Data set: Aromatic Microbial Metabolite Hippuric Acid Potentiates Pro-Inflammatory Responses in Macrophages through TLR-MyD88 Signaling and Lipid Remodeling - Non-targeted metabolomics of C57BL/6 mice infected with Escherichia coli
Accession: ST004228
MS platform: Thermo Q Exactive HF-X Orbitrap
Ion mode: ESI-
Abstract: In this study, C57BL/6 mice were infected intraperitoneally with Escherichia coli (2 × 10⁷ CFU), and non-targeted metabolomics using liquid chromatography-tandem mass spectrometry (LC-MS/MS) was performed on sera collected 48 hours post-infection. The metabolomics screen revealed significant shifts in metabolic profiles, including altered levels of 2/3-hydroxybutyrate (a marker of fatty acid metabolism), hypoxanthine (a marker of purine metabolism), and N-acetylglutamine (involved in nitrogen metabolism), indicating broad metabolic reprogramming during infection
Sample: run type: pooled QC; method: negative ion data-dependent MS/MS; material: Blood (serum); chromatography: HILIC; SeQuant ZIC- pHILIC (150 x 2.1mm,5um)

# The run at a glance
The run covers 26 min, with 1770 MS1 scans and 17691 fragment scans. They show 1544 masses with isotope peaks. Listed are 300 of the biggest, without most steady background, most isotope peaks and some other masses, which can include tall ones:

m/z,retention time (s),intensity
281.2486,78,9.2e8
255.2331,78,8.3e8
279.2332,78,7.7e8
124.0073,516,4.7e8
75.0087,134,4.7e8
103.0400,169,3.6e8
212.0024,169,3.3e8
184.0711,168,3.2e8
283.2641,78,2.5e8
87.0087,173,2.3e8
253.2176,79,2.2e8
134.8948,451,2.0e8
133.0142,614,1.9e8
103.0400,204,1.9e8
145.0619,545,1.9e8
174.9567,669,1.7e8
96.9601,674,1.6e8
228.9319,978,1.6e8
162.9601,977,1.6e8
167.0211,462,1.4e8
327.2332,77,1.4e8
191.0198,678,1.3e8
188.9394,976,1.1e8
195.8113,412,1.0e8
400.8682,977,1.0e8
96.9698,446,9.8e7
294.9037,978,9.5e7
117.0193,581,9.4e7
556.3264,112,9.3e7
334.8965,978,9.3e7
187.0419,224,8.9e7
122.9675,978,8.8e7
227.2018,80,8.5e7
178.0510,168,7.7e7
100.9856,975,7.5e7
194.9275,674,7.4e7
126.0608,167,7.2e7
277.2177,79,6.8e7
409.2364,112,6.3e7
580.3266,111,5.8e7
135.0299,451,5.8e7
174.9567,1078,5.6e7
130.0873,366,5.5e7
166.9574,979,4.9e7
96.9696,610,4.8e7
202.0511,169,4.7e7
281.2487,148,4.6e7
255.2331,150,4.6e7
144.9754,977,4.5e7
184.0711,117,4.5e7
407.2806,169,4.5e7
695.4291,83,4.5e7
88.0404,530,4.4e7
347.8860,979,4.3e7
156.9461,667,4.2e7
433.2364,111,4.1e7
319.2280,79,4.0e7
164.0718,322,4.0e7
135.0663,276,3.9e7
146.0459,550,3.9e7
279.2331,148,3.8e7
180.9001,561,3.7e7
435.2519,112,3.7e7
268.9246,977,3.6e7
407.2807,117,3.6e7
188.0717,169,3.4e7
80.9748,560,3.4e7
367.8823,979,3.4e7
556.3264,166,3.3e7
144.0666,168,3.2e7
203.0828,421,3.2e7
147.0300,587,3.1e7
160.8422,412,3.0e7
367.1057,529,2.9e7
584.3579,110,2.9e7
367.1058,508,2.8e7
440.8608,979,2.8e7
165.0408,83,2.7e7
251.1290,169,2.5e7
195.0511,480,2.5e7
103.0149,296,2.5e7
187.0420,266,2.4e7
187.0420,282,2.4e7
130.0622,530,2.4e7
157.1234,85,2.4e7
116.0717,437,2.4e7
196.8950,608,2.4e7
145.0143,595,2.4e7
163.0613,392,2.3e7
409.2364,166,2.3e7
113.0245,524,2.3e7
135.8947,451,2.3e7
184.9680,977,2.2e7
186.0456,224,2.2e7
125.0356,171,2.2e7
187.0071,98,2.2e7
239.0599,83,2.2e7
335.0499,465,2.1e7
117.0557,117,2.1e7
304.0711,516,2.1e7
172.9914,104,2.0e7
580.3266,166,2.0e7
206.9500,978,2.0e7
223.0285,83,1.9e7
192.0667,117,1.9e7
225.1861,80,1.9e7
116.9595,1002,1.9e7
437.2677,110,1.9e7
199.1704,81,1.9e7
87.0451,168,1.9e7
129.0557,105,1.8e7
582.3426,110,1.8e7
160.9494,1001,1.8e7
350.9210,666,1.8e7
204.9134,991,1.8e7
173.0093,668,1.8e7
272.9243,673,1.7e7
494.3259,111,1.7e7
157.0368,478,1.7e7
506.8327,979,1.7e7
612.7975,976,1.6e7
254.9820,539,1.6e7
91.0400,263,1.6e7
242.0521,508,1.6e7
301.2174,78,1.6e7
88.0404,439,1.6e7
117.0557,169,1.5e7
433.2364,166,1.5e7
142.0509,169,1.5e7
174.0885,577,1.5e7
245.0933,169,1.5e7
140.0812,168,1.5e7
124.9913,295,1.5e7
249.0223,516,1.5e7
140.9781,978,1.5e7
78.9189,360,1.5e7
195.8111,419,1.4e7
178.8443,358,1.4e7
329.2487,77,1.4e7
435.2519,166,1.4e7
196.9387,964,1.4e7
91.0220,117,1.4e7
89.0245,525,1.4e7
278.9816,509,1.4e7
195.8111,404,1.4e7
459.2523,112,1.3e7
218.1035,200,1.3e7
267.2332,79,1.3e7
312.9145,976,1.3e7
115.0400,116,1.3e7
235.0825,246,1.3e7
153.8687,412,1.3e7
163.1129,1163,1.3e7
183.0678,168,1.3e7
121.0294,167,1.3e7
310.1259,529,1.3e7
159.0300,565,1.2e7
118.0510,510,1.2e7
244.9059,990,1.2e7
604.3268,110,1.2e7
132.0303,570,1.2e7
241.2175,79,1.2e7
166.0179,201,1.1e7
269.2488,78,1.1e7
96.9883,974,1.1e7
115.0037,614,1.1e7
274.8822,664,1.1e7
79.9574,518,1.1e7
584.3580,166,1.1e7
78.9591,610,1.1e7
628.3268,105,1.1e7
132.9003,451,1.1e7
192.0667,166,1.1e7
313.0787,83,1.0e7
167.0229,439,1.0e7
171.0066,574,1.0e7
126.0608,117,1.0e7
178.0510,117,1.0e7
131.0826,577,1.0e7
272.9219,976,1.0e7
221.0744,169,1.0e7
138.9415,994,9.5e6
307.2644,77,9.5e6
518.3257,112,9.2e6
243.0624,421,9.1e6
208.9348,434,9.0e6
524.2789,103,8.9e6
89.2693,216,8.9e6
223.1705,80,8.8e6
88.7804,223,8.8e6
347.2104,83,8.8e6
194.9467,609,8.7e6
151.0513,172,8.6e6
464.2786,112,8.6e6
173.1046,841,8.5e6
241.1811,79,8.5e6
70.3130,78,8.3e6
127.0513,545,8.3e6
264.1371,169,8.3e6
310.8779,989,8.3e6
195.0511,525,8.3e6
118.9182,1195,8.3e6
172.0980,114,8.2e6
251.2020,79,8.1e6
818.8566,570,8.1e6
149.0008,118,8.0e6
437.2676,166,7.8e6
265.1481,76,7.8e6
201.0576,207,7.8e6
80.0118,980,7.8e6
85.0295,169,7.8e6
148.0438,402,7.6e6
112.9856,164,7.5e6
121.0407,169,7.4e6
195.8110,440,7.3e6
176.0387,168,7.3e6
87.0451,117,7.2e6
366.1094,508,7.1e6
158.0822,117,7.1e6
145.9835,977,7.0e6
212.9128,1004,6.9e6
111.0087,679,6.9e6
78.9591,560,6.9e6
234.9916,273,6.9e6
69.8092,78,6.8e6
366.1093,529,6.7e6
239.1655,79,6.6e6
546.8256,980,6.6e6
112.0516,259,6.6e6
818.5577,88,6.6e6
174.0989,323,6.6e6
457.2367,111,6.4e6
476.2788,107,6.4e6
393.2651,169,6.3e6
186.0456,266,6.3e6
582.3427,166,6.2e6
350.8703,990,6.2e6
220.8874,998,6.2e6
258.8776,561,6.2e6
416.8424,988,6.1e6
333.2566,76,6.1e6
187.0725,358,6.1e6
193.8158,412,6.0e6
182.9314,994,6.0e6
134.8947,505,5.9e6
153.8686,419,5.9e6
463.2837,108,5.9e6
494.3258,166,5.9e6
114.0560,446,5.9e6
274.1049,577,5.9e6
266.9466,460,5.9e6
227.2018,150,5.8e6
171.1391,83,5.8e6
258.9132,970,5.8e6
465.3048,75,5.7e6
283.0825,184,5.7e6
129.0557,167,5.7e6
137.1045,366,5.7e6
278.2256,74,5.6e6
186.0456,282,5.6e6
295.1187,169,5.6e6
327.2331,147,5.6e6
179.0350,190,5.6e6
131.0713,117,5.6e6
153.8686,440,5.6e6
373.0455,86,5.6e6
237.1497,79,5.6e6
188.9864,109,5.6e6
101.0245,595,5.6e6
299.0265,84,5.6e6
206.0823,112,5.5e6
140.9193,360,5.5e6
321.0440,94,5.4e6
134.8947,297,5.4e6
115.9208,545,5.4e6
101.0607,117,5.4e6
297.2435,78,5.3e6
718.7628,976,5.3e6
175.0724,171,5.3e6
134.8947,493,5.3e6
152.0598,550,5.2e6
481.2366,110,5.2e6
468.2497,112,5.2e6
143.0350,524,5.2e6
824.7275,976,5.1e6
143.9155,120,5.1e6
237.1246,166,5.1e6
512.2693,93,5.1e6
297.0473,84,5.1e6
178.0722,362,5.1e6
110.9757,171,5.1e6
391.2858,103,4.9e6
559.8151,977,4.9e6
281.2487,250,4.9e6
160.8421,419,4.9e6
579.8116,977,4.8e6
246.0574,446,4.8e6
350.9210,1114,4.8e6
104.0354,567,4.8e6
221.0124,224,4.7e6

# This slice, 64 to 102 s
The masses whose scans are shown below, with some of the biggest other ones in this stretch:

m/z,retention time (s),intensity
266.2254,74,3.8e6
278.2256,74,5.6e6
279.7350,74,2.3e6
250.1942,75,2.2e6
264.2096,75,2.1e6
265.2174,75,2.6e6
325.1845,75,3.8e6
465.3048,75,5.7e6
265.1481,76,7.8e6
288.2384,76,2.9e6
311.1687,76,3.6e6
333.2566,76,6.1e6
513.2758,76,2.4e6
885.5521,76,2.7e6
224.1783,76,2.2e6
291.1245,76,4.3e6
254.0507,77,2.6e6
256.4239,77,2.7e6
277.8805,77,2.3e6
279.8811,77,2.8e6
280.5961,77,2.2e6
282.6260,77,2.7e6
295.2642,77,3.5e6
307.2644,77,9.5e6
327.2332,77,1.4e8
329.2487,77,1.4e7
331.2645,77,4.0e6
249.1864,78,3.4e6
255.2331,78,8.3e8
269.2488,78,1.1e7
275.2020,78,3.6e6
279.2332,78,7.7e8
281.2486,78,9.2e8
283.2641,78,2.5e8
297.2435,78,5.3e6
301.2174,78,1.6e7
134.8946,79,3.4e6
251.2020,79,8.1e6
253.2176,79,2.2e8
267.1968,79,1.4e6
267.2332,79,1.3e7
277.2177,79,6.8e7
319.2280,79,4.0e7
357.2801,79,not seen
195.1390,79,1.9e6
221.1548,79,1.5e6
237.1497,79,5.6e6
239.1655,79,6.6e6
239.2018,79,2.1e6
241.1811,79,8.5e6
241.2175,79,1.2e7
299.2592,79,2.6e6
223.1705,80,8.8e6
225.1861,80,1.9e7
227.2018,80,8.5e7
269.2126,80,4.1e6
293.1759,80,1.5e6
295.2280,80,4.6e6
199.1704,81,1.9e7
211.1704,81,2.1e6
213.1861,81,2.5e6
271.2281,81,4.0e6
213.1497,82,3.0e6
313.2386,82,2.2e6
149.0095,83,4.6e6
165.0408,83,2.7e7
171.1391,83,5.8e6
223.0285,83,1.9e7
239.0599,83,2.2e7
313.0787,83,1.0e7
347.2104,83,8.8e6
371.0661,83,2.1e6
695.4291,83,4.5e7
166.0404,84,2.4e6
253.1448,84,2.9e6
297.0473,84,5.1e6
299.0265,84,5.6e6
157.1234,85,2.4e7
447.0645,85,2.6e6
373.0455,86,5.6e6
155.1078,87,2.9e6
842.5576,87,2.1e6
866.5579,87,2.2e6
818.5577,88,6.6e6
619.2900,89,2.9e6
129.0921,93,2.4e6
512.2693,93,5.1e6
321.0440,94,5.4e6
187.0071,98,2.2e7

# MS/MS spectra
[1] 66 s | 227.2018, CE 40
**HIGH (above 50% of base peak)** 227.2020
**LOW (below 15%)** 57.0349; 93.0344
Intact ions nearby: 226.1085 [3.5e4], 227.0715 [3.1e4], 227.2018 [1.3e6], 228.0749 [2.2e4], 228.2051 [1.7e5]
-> The ion is C14H27O2-. This scan alone may not settle the call.

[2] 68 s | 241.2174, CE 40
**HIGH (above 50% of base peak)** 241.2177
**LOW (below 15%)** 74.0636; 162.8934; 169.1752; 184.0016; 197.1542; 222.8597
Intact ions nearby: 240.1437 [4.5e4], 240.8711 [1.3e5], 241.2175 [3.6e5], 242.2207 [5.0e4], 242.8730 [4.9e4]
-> C15H29O2-; most likely C15H30O2 as [M-H]-. No structure assigned.

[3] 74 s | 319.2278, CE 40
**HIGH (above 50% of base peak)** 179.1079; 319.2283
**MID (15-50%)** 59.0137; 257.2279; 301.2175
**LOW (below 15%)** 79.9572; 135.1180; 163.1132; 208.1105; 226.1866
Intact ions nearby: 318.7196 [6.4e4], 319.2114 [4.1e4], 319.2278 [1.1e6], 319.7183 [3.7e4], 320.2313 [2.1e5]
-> Lipid FA 20:4;O (C20H32O3, [M-H]-), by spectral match.
Peak formulas, by exact mass:
  59.0137 C2H3O2-
  135.1180 C10H15-
  163.1132 C11H15O-
  179.1079 C11H15O2-
  208.1105 C12H16O3-•
  257.2279 C19H29- loss of CH2O3
  301.2175 C20H29O2- loss of H2O
  319.2283 precursor

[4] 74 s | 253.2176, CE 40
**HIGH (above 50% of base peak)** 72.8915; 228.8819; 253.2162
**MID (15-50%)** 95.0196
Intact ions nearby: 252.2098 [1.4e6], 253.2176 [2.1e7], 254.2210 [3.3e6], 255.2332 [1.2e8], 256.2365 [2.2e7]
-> Tentative composition C16H29O2-. Much of the strong signal is not assigned to this ion.

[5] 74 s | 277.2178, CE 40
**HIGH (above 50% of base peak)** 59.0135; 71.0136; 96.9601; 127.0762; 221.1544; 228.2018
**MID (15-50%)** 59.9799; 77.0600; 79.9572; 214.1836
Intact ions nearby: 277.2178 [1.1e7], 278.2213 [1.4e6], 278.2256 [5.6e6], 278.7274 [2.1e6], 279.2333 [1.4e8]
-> Tentative composition C18H29O2-. Much of the strong signal is not assigned to this ion.

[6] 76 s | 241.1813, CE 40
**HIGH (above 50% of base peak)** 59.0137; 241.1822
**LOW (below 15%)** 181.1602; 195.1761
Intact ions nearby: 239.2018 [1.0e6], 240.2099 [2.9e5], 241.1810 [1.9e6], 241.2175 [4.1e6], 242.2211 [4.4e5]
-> C14H25O3-; most likely C14H26O3 as [M-H]-. No structure assigned.
Peak formulas, by exact mass:
  59.0137 C2H3O2-
  181.1602 C12H21O- loss of C2H4O2
  241.1822 precursor

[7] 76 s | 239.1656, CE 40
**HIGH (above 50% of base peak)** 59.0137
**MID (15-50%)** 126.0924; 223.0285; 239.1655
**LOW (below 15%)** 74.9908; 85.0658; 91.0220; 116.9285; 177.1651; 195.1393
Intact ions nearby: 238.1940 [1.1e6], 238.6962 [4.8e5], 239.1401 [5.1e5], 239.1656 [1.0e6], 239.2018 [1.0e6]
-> Tentative composition C14H23O3-. This ion alone may not settle the call. The spectrum may be mixed.
Peak formulas, by exact mass:
  59.0137 C2H3O2-
  85.0658 C5H9O-
  195.1393 C12H19O2- loss of C2H4O
  239.1655 precursor

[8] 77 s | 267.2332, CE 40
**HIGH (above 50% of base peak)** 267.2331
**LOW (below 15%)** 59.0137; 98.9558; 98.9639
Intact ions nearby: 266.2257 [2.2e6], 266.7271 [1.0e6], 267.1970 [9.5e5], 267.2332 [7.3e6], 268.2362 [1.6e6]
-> C17H31O2-; most likely C17H32O2 as [M-H]-. No structure assigned.

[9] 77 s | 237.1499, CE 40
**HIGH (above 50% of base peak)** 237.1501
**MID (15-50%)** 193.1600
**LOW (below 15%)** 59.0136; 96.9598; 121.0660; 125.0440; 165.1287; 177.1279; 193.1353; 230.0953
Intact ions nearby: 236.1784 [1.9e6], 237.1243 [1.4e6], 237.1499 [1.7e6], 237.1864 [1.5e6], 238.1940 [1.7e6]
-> The ion is C14H21O3-.
Peak formulas, by exact mass:
  59.0136 C2H3O2-
  121.0660 C8H9O-
  165.1287 C11H17O- loss of C3H4O2
  177.1279 C12H17O- loss of C2H4O2
  193.1600 C13H21O- loss of CO2
  237.1501 precursor

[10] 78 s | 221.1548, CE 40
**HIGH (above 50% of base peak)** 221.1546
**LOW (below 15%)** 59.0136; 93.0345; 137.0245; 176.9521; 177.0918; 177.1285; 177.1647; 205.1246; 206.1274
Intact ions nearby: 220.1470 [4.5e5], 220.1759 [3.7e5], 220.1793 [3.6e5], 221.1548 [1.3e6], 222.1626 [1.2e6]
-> Elutes with scan 5, which has this ion among its fragments, so it may be a piece formed before the scan. Going by this scan only: The ion is C14H21O2-.
Peak formulas, by exact mass:
  59.0136 C2H3O2-
  93.0345 C6H5O-
  177.0918 C11H13O2- loss of C3H8
  177.1285 C12H17O- loss of C2H4O
  177.1647 C13H21- loss of CO2
  221.1546 precursor

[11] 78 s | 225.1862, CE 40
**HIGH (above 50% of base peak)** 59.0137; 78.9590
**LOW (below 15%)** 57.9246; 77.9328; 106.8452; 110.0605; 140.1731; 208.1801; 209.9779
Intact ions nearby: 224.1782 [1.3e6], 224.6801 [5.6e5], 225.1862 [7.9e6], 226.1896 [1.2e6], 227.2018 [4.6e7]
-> The ion is C14H25O2-. This scan alone may not settle the call. Much of the strong signal is not assigned to this ion.

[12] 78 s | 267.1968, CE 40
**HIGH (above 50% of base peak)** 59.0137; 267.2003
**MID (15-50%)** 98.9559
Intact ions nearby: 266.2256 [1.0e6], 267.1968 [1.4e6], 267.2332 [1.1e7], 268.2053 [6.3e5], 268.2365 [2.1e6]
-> Tentative composition C16H27O3-. This ion alone may not settle the call. The spectrum may be mixed.
Peak formulas, by exact mass:
  59.0137 C2H3O2-

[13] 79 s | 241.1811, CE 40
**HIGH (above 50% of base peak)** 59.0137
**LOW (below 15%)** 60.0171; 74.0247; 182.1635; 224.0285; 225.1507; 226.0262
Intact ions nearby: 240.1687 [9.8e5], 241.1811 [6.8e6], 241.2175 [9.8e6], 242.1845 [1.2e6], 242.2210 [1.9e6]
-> C14H25O3-; most likely C14H26O3 as [M-H]-. No structure assigned.
Peak formulas, by exact mass:
  59.0137 C2H3O2-

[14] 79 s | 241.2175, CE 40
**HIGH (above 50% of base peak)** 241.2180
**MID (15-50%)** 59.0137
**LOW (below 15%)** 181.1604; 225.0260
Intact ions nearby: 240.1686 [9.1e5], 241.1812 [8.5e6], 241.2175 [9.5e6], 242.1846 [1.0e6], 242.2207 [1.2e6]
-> C15H29O2-; most likely C15H30O2 as [M-H]-. No structure assigned.
Candidates for C15H30O2 [M-H]-, with the chance of each:
  Tridecyl acetate, CCCCCCCCCCCCCOC(C)=O (0.10)
  11-methyldodecyl acetate, CC(=O)OCCCCCCCCCCC(C)C (0.04)
  none of these (0.86)
Peak formulas, by exact mass:
  59.0137 C2H3O2-
  181.1604 C12H21O- loss of C3H8O
  241.2180 precursor

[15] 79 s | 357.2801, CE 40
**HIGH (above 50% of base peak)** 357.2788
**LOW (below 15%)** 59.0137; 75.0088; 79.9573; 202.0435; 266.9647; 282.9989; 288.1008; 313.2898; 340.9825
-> Tentative composition C24H37O2-.

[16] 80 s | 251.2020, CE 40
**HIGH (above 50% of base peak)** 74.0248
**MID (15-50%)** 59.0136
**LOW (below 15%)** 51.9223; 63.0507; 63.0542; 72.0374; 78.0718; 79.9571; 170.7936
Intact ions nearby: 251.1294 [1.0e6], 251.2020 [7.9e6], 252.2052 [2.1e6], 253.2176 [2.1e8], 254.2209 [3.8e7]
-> The ion is C16H27O2-. This scan alone may not settle the call. Much of the strong signal is not assigned to this ion.

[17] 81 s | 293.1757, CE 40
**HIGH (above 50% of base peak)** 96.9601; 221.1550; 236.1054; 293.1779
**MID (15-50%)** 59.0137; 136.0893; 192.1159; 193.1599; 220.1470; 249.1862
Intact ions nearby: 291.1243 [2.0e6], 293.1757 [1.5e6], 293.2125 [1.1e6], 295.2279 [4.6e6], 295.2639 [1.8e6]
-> Mass differences fit CO2 to 249.1862.

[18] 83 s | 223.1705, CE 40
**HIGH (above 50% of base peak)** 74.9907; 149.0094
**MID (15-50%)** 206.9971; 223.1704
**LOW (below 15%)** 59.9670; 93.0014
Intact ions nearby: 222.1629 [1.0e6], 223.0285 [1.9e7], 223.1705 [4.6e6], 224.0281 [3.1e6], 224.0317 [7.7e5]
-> Tentative composition C14H23O2-. This ion alone may not settle the call. The spectrum may be mixed.

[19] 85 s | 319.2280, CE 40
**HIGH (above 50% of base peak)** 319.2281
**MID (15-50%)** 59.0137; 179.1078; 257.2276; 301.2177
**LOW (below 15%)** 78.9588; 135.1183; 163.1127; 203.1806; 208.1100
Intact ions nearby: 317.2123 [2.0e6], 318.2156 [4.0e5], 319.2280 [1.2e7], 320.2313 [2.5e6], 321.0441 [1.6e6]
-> FA 20:4;O, C20H32O3, [M-H]- (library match). Only the carbons, unsaturation and extra oxygens of the chain are known.
Peak formulas, by exact mass:
  59.0137 C2H3O2-
  135.1183 C10H15-
  163.1127 C11H15O-
  179.1078 C11H15O2-
  203.1806 C15H23-
  208.1100 C12H16O3-•
  257.2276 C19H29- loss of CH2O3
  301.2177 C20H29O2- loss of H2O
  319.2281 precursor

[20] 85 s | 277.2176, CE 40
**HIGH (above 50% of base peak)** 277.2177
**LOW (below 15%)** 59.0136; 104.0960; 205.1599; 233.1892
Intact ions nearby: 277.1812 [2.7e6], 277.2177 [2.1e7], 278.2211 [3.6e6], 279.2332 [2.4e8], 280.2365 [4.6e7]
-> C18H29O2-; most likely C18H30O2 as [M-H]-. No structure assigned.
Peak formulas, by exact mass:
  59.0136 C2H3O2-
  205.1599 C14H21O- loss of C4H8O
  277.2177 precursor

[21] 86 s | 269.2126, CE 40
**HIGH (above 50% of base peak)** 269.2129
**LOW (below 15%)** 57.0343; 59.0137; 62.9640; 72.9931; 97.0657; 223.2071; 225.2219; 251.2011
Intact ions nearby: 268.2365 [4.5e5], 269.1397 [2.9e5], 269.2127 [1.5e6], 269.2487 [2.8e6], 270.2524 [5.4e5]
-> The ion is C16H29O3-.
Peak formulas, by exact mass:
  57.0343 C3H5O-
  59.0137 C2H3O2-
  72.9931 C2HO3-
  97.0657 C6H9O-
  223.2071 C15H27O- loss of CH2O2
  225.2219 C15H29O- loss of CO2
  251.2011 C16H27O2- loss of H2O
  269.2129 precursor

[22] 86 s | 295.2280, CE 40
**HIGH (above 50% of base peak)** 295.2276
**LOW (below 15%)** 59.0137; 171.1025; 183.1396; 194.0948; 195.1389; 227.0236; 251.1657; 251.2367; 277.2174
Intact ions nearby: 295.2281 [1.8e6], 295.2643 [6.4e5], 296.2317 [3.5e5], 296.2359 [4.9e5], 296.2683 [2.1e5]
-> The ion is C18H31O3-.
Peak formulas, by exact mass:
  59.0137 C2H3O2-
  171.1025 C9H15O3-
  183.1396 C11H19O2-
  195.1389 C12H19O2-
  251.1657 C15H23O3- loss of C3H8
  277.2174 C18H29O2- loss of H2O
  295.2276 precursor

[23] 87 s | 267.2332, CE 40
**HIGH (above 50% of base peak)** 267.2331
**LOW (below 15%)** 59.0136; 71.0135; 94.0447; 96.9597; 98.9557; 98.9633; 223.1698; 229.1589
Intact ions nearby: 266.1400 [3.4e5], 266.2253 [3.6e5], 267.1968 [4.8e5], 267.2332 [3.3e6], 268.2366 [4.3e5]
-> Tentative composition C17H31O2-.
Peak formulas, by exact mass:
  59.0136 C2H3O2-
  71.0135 C3H3O2-
  223.1698 C14H23O2- loss of C3H8
  267.2331 precursor

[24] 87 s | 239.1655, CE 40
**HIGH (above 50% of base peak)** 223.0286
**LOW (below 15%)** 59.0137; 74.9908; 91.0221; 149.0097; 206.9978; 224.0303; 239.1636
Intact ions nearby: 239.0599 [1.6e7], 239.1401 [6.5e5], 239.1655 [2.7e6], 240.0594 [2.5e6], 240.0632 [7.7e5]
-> The ion is C14H23O3-. This scan alone may not settle the call. Much of the strong signal is not assigned to this ion. The spectrum may be mixed.

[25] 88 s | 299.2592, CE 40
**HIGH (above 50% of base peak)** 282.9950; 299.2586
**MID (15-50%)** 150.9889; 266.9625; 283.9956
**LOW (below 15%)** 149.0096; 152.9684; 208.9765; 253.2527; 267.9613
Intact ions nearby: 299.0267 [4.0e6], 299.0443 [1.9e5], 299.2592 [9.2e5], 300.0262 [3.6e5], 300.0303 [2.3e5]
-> The ion is C18H35O3-. This scan alone may not settle the call. The spectrum may be mixed.

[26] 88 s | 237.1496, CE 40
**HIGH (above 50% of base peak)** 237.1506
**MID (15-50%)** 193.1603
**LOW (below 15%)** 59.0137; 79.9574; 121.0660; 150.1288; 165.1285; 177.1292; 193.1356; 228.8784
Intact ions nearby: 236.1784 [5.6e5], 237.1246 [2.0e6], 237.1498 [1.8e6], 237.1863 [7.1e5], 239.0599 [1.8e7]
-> The ion is C14H21O3-.
Peak formulas, by exact mass:
  59.0137 C2H3O2-
  121.0660 C8H9O-
  165.1285 C11H17O- loss of C3H4O2
  177.1292 C12H17O- loss of C2H4O2
  193.1603 C13H21O- loss of CO2
  237.1506 precursor

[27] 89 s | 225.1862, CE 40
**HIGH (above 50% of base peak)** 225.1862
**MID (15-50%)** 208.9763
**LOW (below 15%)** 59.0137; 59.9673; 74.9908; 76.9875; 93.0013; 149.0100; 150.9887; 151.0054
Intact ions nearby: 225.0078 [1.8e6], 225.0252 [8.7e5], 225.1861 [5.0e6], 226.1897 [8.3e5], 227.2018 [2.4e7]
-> The ion is C14H25O2-.

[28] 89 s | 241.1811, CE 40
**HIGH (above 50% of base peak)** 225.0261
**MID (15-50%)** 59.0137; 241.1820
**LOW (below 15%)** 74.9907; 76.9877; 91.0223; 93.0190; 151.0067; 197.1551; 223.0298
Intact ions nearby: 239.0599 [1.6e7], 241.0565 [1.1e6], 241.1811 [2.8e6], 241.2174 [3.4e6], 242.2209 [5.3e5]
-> Tentative composition C14H25O3-. The spectrum may be mixed.

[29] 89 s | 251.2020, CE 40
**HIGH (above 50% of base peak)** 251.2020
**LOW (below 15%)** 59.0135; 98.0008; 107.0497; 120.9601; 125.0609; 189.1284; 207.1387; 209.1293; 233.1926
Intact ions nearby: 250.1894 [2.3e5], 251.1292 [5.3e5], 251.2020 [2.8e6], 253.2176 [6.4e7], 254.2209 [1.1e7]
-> C16H27O2-; most likely C16H28O2 as [M-H]-. No structure assigned.
Peak formulas, by exact mass:
  59.0135 C2H3O2-
  107.0497 C7H7O-
  125.0609 C7H9O2-
  189.1284 C13H17O-
  207.1387 C13H19O2- loss of C3H8
  251.2020 precursor

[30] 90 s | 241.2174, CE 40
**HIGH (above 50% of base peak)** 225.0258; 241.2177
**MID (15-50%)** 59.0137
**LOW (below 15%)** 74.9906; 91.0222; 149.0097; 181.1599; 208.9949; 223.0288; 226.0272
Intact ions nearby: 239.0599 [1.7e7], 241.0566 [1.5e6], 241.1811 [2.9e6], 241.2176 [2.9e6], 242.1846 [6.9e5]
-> C15H29O2-; most likely C15H30O2 as [M-H]-. No structure assigned. The spectrum may be mixed.

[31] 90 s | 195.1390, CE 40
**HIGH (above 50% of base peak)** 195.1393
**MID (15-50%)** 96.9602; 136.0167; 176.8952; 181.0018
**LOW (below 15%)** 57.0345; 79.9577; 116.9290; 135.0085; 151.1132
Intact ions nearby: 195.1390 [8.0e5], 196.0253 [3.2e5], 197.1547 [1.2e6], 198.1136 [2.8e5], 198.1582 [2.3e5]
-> The ion is C12H19O2-. This ion alone may not settle the call.

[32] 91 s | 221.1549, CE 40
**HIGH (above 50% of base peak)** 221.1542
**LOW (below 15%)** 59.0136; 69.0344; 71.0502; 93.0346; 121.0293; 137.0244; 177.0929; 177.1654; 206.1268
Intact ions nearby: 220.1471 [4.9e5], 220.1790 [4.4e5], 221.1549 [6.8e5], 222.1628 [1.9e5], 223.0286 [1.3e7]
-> This mass peaks at the same time as that of scan 5, whose fragments include this mass, so it may be a piece formed before the scan. Without that clue: C14H21O2-; most likely C14H22O2 as [M-H]-. No structure assigned.
Peak formulas, by exact mass:
  59.0136 C2H3O2-
  69.0344 C4H5O-
  71.0502 C4H7O-
  93.0346 C6H5O-
  121.0293 C7H5O2-
  177.0929 C11H13O2- loss of C3H8
  177.1654 C13H21- loss of CO2
  221.1542 precursor

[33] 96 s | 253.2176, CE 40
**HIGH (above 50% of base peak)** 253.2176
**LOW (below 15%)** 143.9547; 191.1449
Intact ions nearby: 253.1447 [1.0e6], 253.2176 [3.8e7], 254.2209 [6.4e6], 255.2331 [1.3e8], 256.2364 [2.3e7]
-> The ion is C16H29O2-. This scan alone may not settle the call.
Peak formulas, by exact mass:
  191.1449 C13H19O-
  253.2176 precursor

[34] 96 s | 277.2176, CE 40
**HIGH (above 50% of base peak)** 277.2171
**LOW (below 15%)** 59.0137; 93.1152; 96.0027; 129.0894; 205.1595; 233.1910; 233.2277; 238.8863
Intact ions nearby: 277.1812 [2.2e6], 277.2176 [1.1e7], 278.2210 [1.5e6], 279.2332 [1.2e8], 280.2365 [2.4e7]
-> C18H29O2-; most likely C18H30O2 as [M-H]-. No structure assigned. Class: Fatty Acyls.
Peak formulas, by exact mass:
  59.0137 C2H3O2-
  205.1595 C14H21O- loss of C4H8O
  233.1910 C16H25O- loss of C2H4O
  233.2277 C17H29- loss of CO2
  277.2171 precursor

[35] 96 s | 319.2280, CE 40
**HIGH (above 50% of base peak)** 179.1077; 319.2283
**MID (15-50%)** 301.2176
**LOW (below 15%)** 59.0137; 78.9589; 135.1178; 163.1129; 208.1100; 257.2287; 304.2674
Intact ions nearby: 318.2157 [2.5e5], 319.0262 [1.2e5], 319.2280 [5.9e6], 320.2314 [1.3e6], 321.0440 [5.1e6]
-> Lipid FA 20:4;O (C20H32O3, [M-H]-), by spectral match.
Peak formulas, by exact mass:
  59.0137 C2H3O2-
  135.1178 C10H15-
  163.1129 C11H15O-
  179.1077 C11H15O2-
  208.1100 C12H16O3-•
  301.2176 C20H29O2- loss of H2O
  319.2283 precursor

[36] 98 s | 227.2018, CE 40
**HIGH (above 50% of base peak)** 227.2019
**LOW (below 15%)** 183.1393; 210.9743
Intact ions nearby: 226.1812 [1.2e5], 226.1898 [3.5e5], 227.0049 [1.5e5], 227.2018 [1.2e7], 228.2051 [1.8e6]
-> Tentative composition C14H27O2-. This scan alone may not settle the call.

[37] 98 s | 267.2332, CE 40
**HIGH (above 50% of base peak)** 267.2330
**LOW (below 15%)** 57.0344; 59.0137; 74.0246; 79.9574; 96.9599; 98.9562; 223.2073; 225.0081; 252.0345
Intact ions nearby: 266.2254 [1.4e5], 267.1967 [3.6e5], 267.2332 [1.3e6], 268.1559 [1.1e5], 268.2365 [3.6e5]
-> Tentative composition C17H31O2-.

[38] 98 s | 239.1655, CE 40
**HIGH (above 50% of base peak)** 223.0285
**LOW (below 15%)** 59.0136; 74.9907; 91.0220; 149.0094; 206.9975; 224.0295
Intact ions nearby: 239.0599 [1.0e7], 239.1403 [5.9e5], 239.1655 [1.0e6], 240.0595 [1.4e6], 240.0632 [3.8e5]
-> Tentative composition C14H23O3-. This ion alone may not settle the call. Much of the strong signal is not assigned to this ion. The spectrum may be mixed.

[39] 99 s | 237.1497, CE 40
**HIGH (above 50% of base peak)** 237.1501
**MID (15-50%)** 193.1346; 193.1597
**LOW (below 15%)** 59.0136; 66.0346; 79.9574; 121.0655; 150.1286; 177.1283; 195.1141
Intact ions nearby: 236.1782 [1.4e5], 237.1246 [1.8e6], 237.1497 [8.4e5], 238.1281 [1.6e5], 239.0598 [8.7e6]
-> Mass differences fit CO2 to 193.1597. The spectrum may be mixed.

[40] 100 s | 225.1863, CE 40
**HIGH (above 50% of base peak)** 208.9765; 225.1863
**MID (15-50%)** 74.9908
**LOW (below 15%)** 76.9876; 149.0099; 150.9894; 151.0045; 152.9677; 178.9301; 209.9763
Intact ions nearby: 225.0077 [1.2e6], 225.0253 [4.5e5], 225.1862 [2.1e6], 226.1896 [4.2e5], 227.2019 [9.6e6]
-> The ion is C14H25O2-.

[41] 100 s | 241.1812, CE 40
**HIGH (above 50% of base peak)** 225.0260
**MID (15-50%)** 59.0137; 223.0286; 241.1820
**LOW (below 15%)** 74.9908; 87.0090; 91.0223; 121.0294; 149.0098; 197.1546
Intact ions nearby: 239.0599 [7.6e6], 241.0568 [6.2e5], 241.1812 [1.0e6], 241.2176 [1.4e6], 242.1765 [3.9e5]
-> Tentative composition C14H25O3-. The spectrum may be mixed.

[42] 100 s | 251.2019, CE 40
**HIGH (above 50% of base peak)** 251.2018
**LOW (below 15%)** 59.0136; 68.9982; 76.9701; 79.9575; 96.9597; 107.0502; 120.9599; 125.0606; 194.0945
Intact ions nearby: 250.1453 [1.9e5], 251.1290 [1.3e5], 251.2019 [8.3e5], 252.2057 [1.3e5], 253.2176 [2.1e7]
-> The ion is C16H27O2-. This scan alone may not settle the call.

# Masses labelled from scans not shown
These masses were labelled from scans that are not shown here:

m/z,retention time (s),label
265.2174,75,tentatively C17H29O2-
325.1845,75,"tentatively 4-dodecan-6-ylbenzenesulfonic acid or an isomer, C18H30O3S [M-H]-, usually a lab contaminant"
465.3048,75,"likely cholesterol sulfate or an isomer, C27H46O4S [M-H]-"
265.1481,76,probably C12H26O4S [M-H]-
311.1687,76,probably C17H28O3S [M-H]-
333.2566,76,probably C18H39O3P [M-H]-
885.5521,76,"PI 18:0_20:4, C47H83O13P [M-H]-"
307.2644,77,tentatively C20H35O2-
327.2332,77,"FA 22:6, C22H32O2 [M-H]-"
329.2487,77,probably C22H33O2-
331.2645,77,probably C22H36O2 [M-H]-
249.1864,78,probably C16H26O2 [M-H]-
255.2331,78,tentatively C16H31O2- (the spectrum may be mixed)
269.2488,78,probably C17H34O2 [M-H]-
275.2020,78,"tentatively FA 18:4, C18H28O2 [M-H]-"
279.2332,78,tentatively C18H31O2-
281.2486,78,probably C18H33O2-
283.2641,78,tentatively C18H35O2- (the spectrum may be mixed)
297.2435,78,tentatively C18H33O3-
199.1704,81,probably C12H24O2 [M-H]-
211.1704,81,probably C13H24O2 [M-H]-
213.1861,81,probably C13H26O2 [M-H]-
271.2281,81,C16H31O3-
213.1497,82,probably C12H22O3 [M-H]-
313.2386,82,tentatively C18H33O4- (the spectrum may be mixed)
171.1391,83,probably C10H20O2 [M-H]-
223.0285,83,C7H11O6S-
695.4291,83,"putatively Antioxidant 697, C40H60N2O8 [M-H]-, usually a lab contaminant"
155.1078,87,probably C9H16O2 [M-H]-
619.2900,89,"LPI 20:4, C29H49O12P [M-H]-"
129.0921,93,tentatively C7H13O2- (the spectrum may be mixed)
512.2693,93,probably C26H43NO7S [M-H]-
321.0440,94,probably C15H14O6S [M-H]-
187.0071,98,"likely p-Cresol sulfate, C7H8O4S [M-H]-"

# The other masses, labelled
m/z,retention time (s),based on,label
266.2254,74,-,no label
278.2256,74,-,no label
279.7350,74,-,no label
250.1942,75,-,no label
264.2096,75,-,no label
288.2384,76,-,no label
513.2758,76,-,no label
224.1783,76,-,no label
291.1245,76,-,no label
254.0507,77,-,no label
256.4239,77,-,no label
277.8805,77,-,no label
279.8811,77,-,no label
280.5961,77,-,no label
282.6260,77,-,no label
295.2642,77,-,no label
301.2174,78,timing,probably [M-H-H2O]- of the molecule that gives 319.2280 (putatively FA 20:4;O)
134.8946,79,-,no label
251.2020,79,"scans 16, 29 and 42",probably C16H28O2 [M-H]-
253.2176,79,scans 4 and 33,tentatively C16H29O2- (the spectrum may be mixed)
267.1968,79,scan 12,tentatively C16H27O3- (the spectrum may be mixed)
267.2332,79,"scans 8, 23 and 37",probably C17H32O2 [M-H]-
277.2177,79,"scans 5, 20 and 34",probably C18H30O2 [M-H]-
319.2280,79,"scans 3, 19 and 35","putatively FA 20:4;O, C20H32O3 [M-H]-"
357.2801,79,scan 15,"tentatively C24H37O2- (not in the survey scan, so doubtful)"
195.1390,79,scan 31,probably C12H19O2-
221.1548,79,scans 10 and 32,probably C14H22O2 [M-H]-
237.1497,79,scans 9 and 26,C14H21O3-
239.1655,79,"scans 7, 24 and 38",tentatively C14H23O3- (the spectrum may be mixed)
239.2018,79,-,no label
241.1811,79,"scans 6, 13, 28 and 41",probably C14H26O3 [M-H]-
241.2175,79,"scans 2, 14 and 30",probably C15H30O2 [M-H]-
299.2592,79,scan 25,probably C18H35O3- (the spectrum may be mixed)
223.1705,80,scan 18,tentatively C14H23O2- (the spectrum may be mixed)
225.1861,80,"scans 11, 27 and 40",probably C14H25O2- (the spectrum may be mixed)
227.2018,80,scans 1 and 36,probably C14H27O2-
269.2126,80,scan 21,C16H29O3-
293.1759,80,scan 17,no label
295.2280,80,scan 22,C18H31O3-
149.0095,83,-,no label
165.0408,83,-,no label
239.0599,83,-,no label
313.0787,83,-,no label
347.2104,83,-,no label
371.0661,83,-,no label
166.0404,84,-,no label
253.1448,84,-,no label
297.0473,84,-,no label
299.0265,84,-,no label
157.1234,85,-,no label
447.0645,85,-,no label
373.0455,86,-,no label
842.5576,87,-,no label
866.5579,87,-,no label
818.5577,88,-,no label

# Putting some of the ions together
- At 79 s, 2 masses probably come from one molecule, putatively FA 20:4;O (C20H32O3): 319.2280 [M-H]- and 301.2174 [M-H-H2O]-.